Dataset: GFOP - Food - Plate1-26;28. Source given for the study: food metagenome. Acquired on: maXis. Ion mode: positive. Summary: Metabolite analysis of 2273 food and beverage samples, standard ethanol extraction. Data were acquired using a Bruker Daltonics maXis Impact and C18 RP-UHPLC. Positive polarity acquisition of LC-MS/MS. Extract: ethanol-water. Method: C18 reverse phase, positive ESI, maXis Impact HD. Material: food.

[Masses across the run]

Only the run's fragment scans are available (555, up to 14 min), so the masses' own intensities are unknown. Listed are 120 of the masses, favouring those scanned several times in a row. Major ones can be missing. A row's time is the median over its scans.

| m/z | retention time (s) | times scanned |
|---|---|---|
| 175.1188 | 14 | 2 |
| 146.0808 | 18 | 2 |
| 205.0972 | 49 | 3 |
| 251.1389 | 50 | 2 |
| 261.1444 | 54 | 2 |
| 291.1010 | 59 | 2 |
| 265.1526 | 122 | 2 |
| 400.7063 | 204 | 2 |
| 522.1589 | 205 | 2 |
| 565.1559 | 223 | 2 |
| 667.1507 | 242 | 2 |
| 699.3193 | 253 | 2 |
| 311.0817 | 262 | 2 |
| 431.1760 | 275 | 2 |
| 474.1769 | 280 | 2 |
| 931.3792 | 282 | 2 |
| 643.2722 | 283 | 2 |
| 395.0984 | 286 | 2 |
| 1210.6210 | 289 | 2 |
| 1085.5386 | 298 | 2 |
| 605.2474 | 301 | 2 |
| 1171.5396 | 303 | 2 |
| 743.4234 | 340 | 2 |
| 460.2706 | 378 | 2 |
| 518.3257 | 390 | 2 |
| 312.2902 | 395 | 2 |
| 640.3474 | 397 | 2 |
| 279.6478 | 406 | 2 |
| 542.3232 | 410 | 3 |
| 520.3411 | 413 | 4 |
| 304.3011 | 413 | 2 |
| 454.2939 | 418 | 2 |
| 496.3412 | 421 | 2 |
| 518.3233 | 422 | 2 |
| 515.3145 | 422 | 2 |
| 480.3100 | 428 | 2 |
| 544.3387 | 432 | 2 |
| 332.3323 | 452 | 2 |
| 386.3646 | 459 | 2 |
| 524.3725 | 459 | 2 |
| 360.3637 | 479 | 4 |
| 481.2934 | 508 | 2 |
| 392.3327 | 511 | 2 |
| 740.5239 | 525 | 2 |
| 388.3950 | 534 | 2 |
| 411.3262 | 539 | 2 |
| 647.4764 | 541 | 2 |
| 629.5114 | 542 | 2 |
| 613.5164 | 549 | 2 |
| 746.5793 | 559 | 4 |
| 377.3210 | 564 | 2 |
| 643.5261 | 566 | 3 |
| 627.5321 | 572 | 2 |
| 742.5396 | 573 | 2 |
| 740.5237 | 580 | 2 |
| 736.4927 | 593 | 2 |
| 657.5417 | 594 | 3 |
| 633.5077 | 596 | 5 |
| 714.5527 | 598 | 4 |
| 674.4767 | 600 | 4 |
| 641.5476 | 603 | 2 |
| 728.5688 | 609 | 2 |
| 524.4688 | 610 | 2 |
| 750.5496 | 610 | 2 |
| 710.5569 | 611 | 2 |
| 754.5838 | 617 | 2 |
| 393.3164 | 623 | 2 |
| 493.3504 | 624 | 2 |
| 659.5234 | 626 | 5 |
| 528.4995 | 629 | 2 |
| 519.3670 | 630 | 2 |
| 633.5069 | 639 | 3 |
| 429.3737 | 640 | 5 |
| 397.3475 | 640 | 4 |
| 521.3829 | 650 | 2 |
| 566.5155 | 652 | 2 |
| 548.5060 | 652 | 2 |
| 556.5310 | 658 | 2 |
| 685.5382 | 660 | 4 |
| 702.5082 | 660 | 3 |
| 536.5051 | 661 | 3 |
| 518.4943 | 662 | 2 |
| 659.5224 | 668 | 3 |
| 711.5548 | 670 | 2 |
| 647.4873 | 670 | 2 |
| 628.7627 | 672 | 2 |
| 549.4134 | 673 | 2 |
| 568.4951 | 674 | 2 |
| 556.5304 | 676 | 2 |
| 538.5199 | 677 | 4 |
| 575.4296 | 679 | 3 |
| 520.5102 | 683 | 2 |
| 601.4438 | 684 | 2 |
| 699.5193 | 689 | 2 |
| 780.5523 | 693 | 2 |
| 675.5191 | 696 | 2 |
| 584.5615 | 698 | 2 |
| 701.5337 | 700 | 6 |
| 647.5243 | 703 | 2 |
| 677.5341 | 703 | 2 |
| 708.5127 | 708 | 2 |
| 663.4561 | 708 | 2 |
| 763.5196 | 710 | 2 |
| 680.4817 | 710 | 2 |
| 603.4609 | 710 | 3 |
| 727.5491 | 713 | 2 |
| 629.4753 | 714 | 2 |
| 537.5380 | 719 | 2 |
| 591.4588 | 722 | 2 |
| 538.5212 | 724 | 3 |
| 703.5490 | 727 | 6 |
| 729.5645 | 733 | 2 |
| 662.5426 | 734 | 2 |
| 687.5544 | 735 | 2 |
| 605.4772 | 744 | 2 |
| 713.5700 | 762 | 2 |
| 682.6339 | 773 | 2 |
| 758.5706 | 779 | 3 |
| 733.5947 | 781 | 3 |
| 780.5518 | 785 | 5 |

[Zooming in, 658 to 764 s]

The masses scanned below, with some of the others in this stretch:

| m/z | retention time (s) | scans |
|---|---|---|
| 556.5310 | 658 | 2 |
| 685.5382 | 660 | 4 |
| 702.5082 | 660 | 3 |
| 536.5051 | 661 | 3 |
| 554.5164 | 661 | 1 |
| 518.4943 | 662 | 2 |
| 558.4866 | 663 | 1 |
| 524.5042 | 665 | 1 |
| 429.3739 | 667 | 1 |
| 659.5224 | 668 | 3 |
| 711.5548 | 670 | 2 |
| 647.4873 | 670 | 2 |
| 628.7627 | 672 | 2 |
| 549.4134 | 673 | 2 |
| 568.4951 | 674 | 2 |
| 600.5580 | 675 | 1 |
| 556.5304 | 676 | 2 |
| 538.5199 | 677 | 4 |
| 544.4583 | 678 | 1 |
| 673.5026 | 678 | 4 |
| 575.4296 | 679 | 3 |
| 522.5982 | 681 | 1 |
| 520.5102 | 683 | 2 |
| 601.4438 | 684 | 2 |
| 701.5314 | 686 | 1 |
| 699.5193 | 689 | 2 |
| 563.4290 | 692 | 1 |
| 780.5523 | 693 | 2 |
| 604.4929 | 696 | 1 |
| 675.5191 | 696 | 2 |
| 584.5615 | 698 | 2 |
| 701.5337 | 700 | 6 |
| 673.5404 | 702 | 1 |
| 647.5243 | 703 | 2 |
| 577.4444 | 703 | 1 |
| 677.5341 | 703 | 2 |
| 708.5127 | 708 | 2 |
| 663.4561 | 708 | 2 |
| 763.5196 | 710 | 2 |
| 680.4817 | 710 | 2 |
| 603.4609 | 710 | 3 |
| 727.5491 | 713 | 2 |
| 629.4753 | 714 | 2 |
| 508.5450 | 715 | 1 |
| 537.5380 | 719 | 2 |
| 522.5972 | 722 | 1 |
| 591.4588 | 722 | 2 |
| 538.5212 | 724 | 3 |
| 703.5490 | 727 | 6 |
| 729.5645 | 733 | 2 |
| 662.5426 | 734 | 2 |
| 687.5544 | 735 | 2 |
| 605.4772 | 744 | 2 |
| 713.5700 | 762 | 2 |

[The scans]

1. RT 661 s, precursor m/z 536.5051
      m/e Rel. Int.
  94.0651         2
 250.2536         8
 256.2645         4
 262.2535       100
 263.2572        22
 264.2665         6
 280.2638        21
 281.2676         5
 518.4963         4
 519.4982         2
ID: A weak lead: Cer 34:2;O2, C34H65NO3, [M+H]+. Estimated probability 0.54.
Annotated peaks: 250.2536 C17H32N+ | 262.2535 C18H32N+ | 264.2665 C18H34N+ | 280.2638 C18H34NO+ | 518.4963 C34H64NO2+ loss of H2O

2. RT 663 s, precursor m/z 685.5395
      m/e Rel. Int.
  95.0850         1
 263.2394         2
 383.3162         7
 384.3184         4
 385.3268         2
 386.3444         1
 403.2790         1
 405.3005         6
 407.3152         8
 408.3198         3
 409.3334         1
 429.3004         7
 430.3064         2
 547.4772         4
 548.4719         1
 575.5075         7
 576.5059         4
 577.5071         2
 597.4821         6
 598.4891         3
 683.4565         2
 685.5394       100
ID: Ion C41H74NaO6+, likely [M+Na]+ of C41H74O6; structure open. Estimated probability 0.95. Class: Glycerolipids.
Annotated peaks: 95.0850 C7H11+ | 383.3162 C23H43O4+ | 403.2790 C23H40NaO4+ | 405.3005 C25H41O4+ | 409.3334 C25H45O4+ | 597.4821 C37H66NaO4+ loss of C4H8O2 | 598.4891 C37H67NaO4+• | 685.5394 C41H74NaO6+ precursor

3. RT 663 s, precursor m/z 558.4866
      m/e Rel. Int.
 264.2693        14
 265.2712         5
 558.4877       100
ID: Elutes with scan 1, and the two masses fit one molecule, C34H65NO3, as [M+H]+ there and [M+Na]+ here. From this scan alone: Probably FA 28:1 amide of dopamine, C36H63NO3, as [M+H]+. This scan alone may not settle the call. Estimated probability 0.76.
Annotated peaks: 264.2693 C18H34N+ | 558.4877 C36H64NO3+ precursor

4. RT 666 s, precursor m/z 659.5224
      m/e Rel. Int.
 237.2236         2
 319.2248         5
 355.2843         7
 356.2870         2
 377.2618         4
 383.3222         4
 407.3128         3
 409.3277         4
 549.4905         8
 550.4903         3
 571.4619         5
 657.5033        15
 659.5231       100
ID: Tentative composition C39H72NaO6+.

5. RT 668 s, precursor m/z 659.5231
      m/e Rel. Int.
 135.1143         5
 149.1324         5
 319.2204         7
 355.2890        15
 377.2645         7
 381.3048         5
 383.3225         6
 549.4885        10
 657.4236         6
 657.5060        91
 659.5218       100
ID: Composition C39H72NaO6+; not identified further.

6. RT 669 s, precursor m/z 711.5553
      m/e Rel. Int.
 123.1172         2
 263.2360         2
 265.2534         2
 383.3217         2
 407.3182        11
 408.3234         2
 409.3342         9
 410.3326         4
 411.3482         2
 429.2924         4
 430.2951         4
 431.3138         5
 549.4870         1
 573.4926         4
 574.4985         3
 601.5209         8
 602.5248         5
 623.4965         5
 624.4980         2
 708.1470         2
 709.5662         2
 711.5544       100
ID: Ion C43H76NaO6+, likely [M+Na]+ of C43H76O6; structure open. Estimated probability 0.84. Class: Glycerolipids.
Annotated peaks: 123.1172 C9H15+ | 265.2534 C18H33O+ | 407.3182 C25H43O4+ | 411.3482 C25H47O4+ | 574.4985 C37H66O4+• | 601.5209 C39H69O4+ | 623.4965 C39H68NaO4+ loss of C4H8O2 | 711.5544 C43H76NaO6+ precursor

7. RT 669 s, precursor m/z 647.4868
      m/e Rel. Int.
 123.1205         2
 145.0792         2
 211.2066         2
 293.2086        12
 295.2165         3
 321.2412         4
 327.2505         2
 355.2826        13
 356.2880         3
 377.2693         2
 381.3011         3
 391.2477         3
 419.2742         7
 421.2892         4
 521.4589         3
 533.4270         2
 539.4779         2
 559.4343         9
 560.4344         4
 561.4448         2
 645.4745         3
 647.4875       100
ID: Tentative composition C37H68NaO7+.
Annotated peaks: 211.2066 C14H27O+ | 293.2086 C16H30NaO3+ | 377.2693 C23H37O4+ | 381.3011 C23H41O4+ | 391.2477 C21H36NaO5+ | 419.2742 C23H40NaO5+ | 421.2892 C23H42NaO5+ | 521.4589 C33H61O4+ | 539.4779 C35H64NaO2+ | 561.4448 C33H62NaO5+ loss of C4H6O2 | 647.4875 C37H68NaO7+ precursor

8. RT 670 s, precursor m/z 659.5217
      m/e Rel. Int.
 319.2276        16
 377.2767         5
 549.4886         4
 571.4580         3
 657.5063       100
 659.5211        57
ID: Tentative composition C39H72NaO6+. This scan alone may not settle the call.

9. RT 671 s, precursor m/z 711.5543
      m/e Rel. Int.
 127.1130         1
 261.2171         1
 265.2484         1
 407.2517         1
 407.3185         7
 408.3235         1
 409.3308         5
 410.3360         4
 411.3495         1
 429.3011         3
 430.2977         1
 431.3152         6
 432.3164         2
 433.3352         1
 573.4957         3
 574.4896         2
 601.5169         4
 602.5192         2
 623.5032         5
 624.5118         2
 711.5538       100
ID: Composition C43H76NaO6+; not identified further. Estimated probability 0.92. Class: Glycerolipids.
Annotated peaks: 261.2171 C16H30NaO+ | 265.2484 C16H34NaO+ | 411.3495 C25H47O4+ | 429.3011 C27H41O4+ | 711.5538 C43H76NaO6+ precursor

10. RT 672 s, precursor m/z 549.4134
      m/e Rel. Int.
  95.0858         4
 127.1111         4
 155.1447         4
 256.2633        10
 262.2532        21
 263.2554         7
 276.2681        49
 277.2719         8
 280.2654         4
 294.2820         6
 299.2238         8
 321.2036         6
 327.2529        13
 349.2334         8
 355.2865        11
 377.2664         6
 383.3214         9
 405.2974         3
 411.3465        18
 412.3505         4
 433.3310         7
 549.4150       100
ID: Composition C31H58NaO6+; not identified further. This scan alone may not settle the call.

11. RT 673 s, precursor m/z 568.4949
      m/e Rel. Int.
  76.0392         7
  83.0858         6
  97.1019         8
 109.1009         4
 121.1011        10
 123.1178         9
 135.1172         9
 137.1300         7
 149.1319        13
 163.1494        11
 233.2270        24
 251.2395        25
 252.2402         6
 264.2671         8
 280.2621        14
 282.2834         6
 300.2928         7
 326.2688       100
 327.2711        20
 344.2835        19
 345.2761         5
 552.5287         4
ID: [M+H]+ of C34H65NO5; a weak lead is CC(C)CCCCCCCCCCCC(=O)OC(CCCCCCCCCCCC(C)C)CC(=O)NCC(=O)O or something close to it. Estimated probability 0.52. Class: Carboxylic acids and derivatives.
Annotated peaks: 76.0392 C2H6NO2+ | 83.0858 C6H11+ | 97.1019 C7H13+ | 109.1009 C8H13+ | 121.1011 C9H13+ | 123.1178 C9H15+ | 135.1172 C10H15+ | 149.1319 C11H17+ | 233.2270 C17H29+ | 264.2671 C18H34N+ | 280.2621 C18H34NO+ | 326.2688 C19H36NO3+
Chance of each structure for C34H65NO5 [M+H]+: CC(C)CCCCCCCCCCCC(=O)OC(CCCCCCCCCCCC(C)C)CC(=O)NCC(=O)O (0.41) | other (0.59)

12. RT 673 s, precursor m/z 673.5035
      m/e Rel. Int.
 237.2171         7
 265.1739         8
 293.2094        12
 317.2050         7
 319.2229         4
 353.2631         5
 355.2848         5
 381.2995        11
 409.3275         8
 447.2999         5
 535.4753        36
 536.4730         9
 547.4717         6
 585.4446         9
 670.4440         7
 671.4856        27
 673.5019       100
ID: Tentative composition C39H70NaO7+.
Annotated peaks: 237.2171 C14H30NaO+ | 319.2229 C18H32NaO3+ | 355.2848 C21H39O4+ | 409.3275 C23H46NaO4+ | 535.4753 C34H63O4+ | 585.4446 C35H62NaO5+ loss of C4H8O2 | 673.5019 C39H70NaO7+ precursor

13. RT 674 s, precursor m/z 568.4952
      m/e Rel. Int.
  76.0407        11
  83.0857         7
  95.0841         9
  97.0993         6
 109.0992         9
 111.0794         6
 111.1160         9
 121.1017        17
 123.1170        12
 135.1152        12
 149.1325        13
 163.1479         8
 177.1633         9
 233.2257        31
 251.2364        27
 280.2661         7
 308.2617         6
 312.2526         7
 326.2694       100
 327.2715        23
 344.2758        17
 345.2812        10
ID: [M+H]+ of C34H65NO5; a weak lead is CC(C)CCCCCCCCCCCC(=O)OC(CCCCCCCCCCCC(C)C)CC(=O)NCC(=O)O or something close to it. Estimated probability 0.52. Class: Carboxylic acids and derivatives.
Annotated peaks: 83.0857 C6H11+ | 111.0794 C7H11O+ | 111.1160 C8H15+ | 121.1017 C9H13+ | 123.1170 C9H15+ | 149.1325 C11H17+ | 163.1479 C12H19+ | 177.1633 C13H21+ | 233.2257 C17H29+ | 251.2364 C17H31O+ | 312.2526 C18H34NO3+ | 326.2694 C19H36NO3+
Chance of each structure for C34H65NO5 [M+H]+: CC(C)CCCCCCCCCCCC(=O)OC(CCCCCCCCCCCC(C)C)CC(=O)NCC(=O)O (0.41) | other (0.59)

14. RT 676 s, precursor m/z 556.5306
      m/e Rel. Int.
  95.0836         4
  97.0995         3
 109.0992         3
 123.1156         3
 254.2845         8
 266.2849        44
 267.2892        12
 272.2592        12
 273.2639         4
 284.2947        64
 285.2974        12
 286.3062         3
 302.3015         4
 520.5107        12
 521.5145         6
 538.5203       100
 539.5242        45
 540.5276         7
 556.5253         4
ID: Probably Cer 34:0;O3, C34H69NO4, as [M+H]+. Estimated probability 0.86.
Annotated peaks: 254.2845 C17H36N+ | 266.2849 C18H36N+ | 272.2592 C16H34NO2+ | 284.2947 C18H38NO+ | 520.5107 C34H66NO2+ loss of 2 H2O | 538.5203 C34H68NO3+ loss of H2O | 556.5253 C34H70NO4+ precursor

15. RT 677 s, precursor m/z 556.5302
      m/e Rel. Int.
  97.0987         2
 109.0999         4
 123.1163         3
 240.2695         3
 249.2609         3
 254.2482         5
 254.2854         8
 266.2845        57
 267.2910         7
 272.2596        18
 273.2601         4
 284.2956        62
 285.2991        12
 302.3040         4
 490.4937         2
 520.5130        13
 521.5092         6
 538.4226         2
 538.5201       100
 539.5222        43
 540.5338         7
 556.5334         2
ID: Probably Cer 34:0;O3, C34H69NO4, as [M+H]+. Estimated probability 0.86.
Annotated peaks: 254.2482 C16H32NO+ | 254.2854 C17H36N+ | 266.2845 C18H36N+ | 272.2596 C16H34NO2+ | 284.2956 C18H38NO+ | 538.5201 C34H68NO3+ loss of H2O | 556.5334 C34H70NO4+ precursor

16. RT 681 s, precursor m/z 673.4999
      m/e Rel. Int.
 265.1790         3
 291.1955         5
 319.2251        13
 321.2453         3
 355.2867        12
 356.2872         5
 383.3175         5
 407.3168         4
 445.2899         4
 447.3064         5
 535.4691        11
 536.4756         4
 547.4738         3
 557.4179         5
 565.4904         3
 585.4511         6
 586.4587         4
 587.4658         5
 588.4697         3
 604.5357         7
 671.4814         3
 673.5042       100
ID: Tentative composition C39H70NaO7+.
Annotated peaks: 291.1955 C18H27O3+ | 383.3175 C23H43O4+ | 407.3168 C25H43O4+ | 445.2899 C25H42NaO5+ | 447.3064 C25H44NaO5+ | 547.4738 C35H63O4+ | 557.4179 C33H58NaO5+ | 673.5042 C39H70NaO7+ precursor

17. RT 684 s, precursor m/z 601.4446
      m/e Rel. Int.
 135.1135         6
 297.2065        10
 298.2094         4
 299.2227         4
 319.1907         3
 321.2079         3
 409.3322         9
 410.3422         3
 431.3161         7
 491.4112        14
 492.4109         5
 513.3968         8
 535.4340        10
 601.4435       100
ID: Tentative composition C35H62NaO6+.
Annotated peaks: 297.2065 C17H29O4+ | 299.2227 C17H31O4+ | 319.1907 C19H27O4+ | 321.2079 C19H29O4+ | 409.3322 C25H45O4+ | 431.3161 C27H43O4+ | 491.4112 C31H55O4+ | 513.3968 C33H53O4+ | 601.4435 C35H62NaO6+ precursor

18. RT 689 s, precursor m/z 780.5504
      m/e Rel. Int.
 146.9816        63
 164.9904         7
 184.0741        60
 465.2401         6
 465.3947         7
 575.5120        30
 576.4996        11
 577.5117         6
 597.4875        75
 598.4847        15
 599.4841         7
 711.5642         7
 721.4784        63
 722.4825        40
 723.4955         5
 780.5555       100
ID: A weak lead: PC 34:2, C42H80NO8P, [M+Na]+. Estimated probability 0.62.
Annotated peaks: 146.9816 C2H5NaO4P+ | 465.2401 C23H39NaO6P+ | 465.3947 C29H53O4+ | 721.4784 C39H71NaO8P+ loss of C3H9N | 722.4825 C39H72NaO8P+• | 723.4955 C39H73NaO8P+ loss of C3H7N | 780.5555 C42H80NNaO8P+ precursor

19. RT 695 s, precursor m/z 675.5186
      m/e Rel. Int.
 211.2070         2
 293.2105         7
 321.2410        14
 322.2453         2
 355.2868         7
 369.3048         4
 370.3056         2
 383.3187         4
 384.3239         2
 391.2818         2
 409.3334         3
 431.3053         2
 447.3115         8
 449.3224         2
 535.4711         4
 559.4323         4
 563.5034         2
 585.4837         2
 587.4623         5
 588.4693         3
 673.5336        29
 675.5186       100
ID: Tentative composition C39H72NaO7+. This scan alone may not settle the call.

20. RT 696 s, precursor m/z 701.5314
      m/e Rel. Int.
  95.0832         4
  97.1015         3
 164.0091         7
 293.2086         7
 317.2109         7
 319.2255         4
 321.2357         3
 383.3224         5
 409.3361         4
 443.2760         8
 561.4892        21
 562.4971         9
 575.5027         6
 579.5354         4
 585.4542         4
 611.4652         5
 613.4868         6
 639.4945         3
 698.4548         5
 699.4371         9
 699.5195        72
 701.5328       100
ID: Tentative composition C41H74NaO7+. This scan alone may not settle the call.

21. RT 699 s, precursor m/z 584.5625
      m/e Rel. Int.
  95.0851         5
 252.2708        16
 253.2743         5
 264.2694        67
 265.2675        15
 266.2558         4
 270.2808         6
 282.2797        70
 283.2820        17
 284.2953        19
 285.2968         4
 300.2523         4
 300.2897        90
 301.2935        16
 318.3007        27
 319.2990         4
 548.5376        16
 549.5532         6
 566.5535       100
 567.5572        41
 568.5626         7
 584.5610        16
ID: Ion C36H74NO4+, likely [M+H]+ of C36H73NO4; structure open. Estimated probability 0.99.
Annotated peaks: 95.0851 C7H11+ | 264.2694 C18H34N+ | 270.2808 C17H36NO+ | 282.2797 C18H36NO+ | 284.2953 C18H38NO+ | 300.2523 C17H34NO3+ | 300.2897 C18H38NO2+ | 318.3007 C18H40NO3+ | 319.2990 C22H39O+ | 548.5376 C36H70NO2+ loss of 2 H2O | 566.5535 C36H72NO3+ loss of H2O | 584.5610 C36H74NO4+ precursor

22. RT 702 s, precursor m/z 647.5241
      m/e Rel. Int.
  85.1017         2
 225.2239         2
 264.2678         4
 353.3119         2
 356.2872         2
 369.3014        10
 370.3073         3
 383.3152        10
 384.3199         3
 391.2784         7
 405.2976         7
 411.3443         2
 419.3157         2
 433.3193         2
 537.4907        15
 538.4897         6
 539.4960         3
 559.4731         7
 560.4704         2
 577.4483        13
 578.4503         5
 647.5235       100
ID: Ion C38H72NaO6+, likely [M+Na]+ of C38H72O6; structure open. Estimated probability 0.88. Class: Glycerolipids. This scan alone may not settle the call.
Annotated peaks: 85.1017 C6H13+ | 369.3014 C22H41O4+ | 405.2976 C23H42NaO4+ | 419.3157 C24H44NaO4+ | 537.4907 C34H65O4+ | 647.5235 C38H72NaO6+ precursor

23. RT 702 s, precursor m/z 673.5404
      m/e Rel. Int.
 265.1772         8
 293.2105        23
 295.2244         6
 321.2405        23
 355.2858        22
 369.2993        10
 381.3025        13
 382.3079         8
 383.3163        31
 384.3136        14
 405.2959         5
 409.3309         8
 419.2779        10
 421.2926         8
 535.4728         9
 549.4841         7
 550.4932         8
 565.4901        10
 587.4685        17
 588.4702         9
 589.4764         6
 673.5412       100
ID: Tentative composition C40H74NaO6+.
Annotated peaks: 265.1772 C14H26NaO3+ | 295.2244 C16H32NaO3+ | 355.2858 C21H39O4+ | 383.3163 C23H43O4+ | 405.2959 C23H42NaO4+ | 419.2779 C23H40NaO5+ | 589.4764 C35H66NaO5+ loss of C5H8O | 673.5412 C40H74NaO6+ precursor

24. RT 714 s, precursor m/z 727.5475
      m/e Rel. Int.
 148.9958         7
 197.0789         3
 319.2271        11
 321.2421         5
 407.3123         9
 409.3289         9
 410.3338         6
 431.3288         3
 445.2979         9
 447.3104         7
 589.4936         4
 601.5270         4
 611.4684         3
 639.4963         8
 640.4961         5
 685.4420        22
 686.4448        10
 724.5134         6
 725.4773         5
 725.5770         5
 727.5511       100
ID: Tentative composition C43H76NaO7+.

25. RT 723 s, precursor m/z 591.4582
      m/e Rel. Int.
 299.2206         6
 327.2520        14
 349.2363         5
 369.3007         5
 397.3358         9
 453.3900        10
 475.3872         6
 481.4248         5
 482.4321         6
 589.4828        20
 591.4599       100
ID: Composition C34H64NaO6+; not identified further. Estimated probability 0.98. Class: Glycerolipids.
Annotated peaks: 349.2363 C19H34NaO4+ | 369.3007 C22H41O4+ | 453.3900 C26H54NaO4+ | 591.4599 C34H64NaO6+ precursor

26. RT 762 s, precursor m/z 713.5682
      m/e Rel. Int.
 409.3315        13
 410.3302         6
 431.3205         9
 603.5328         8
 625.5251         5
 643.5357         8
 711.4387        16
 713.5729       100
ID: Composition C43H78NaO6+; not identified further. This scan alone may not settle the call.

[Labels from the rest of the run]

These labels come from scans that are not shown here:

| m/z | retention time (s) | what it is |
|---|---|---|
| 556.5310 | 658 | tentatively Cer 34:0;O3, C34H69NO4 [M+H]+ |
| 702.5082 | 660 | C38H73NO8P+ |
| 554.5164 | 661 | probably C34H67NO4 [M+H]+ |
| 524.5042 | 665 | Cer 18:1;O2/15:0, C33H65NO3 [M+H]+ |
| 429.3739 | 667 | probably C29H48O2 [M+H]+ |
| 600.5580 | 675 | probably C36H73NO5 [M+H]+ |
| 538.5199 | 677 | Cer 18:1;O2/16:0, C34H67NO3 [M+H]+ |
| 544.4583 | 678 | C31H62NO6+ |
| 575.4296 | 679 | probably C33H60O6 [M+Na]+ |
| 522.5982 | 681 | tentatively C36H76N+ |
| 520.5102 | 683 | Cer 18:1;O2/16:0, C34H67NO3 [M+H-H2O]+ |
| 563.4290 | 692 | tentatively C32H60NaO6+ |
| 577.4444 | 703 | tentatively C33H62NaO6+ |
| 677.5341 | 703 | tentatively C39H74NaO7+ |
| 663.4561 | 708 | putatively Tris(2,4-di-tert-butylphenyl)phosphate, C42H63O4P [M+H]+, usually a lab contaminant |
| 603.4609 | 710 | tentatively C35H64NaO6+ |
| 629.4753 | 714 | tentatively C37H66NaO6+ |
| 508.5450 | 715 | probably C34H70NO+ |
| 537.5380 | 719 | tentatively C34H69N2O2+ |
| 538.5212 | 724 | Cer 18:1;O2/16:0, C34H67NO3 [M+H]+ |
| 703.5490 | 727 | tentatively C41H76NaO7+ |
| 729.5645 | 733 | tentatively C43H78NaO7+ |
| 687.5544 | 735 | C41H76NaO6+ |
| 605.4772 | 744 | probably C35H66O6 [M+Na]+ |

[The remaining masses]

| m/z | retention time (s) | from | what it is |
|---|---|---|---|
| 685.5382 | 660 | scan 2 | probably C41H74O6 [M+Na]+ |
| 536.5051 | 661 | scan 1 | tentatively Cer 34:2;O2, C34H65NO3 [M+H]+ |
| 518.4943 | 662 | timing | probably [M+H-H2O]+ of the molecule that gives 536.5051 (tentatively Cer 34:2;O2) |
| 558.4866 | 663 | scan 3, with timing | likely FA 28:1 amide of dopamine, C36H63NO3 [M+H]+, though it may just be [M+Na]+ of the molecule that gives 536.5051 (tentatively Cer 34:2;O2) |
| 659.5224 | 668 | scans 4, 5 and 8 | tentatively C39H72NaO6+ |
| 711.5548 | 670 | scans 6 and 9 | probably C43H76O6 [M+Na]+ |
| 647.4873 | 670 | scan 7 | tentatively C37H68NaO7+ |
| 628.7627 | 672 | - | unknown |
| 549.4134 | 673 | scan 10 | probably C31H58NaO6+ |
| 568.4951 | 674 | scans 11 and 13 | tentatively CC(C)CCCCCCCCCCCC(=O)OC(CCCCCCCCCCCC(C)C)CC(=O)NCC(=O)O or an isomer, C34H65NO5 [M+H]+ |
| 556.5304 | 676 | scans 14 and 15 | likely Cer 34:0;O3, C34H69NO4 [M+H]+ |
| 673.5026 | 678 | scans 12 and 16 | tentatively C39H70NaO7+ |
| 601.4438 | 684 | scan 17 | tentatively C35H62NaO6+ |
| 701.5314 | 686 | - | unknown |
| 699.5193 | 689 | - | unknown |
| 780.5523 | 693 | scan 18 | tentatively PC 34:2, C42H80NO8P [M+Na]+ |
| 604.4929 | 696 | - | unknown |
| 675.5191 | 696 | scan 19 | tentatively C39H72NaO7+ |
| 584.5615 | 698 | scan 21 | probably C36H73NO4 [M+H]+ |
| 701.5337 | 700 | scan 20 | tentatively C41H74NaO7+ |
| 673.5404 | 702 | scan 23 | tentatively C40H74NaO6+ |
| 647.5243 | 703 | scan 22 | probably C38H72O6 [M+Na]+ |
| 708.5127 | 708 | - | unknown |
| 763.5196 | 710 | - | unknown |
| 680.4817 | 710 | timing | probably [M+NH4]+ of the molecule that gives 663.4561 (putatively Tris(2,4-di-tert-butylphenyl)phosphate), usually a lab contaminant |
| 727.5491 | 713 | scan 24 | tentatively C43H76NaO7+ |
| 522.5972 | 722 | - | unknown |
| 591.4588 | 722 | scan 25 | C34H64NaO6+ |
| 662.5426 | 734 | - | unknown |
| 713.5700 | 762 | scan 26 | probably C43H78NaO6+ |

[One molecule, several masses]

- At 661 s, 2 masses probably come from one molecule, tentatively Cer 34:2;O2 (C34H65NO3): 536.5051 [M+H]+ and 518.4943 [M+H-H2O]+.
- At 708 s, 2 masses probably come from one molecule, putatively Tris(2,4-di-tert-butylphenyl)phosphate (C42H63O4P), usually a lab contaminant: 663.4561 [M+H]+ and 680.4817 [M+NH4]+.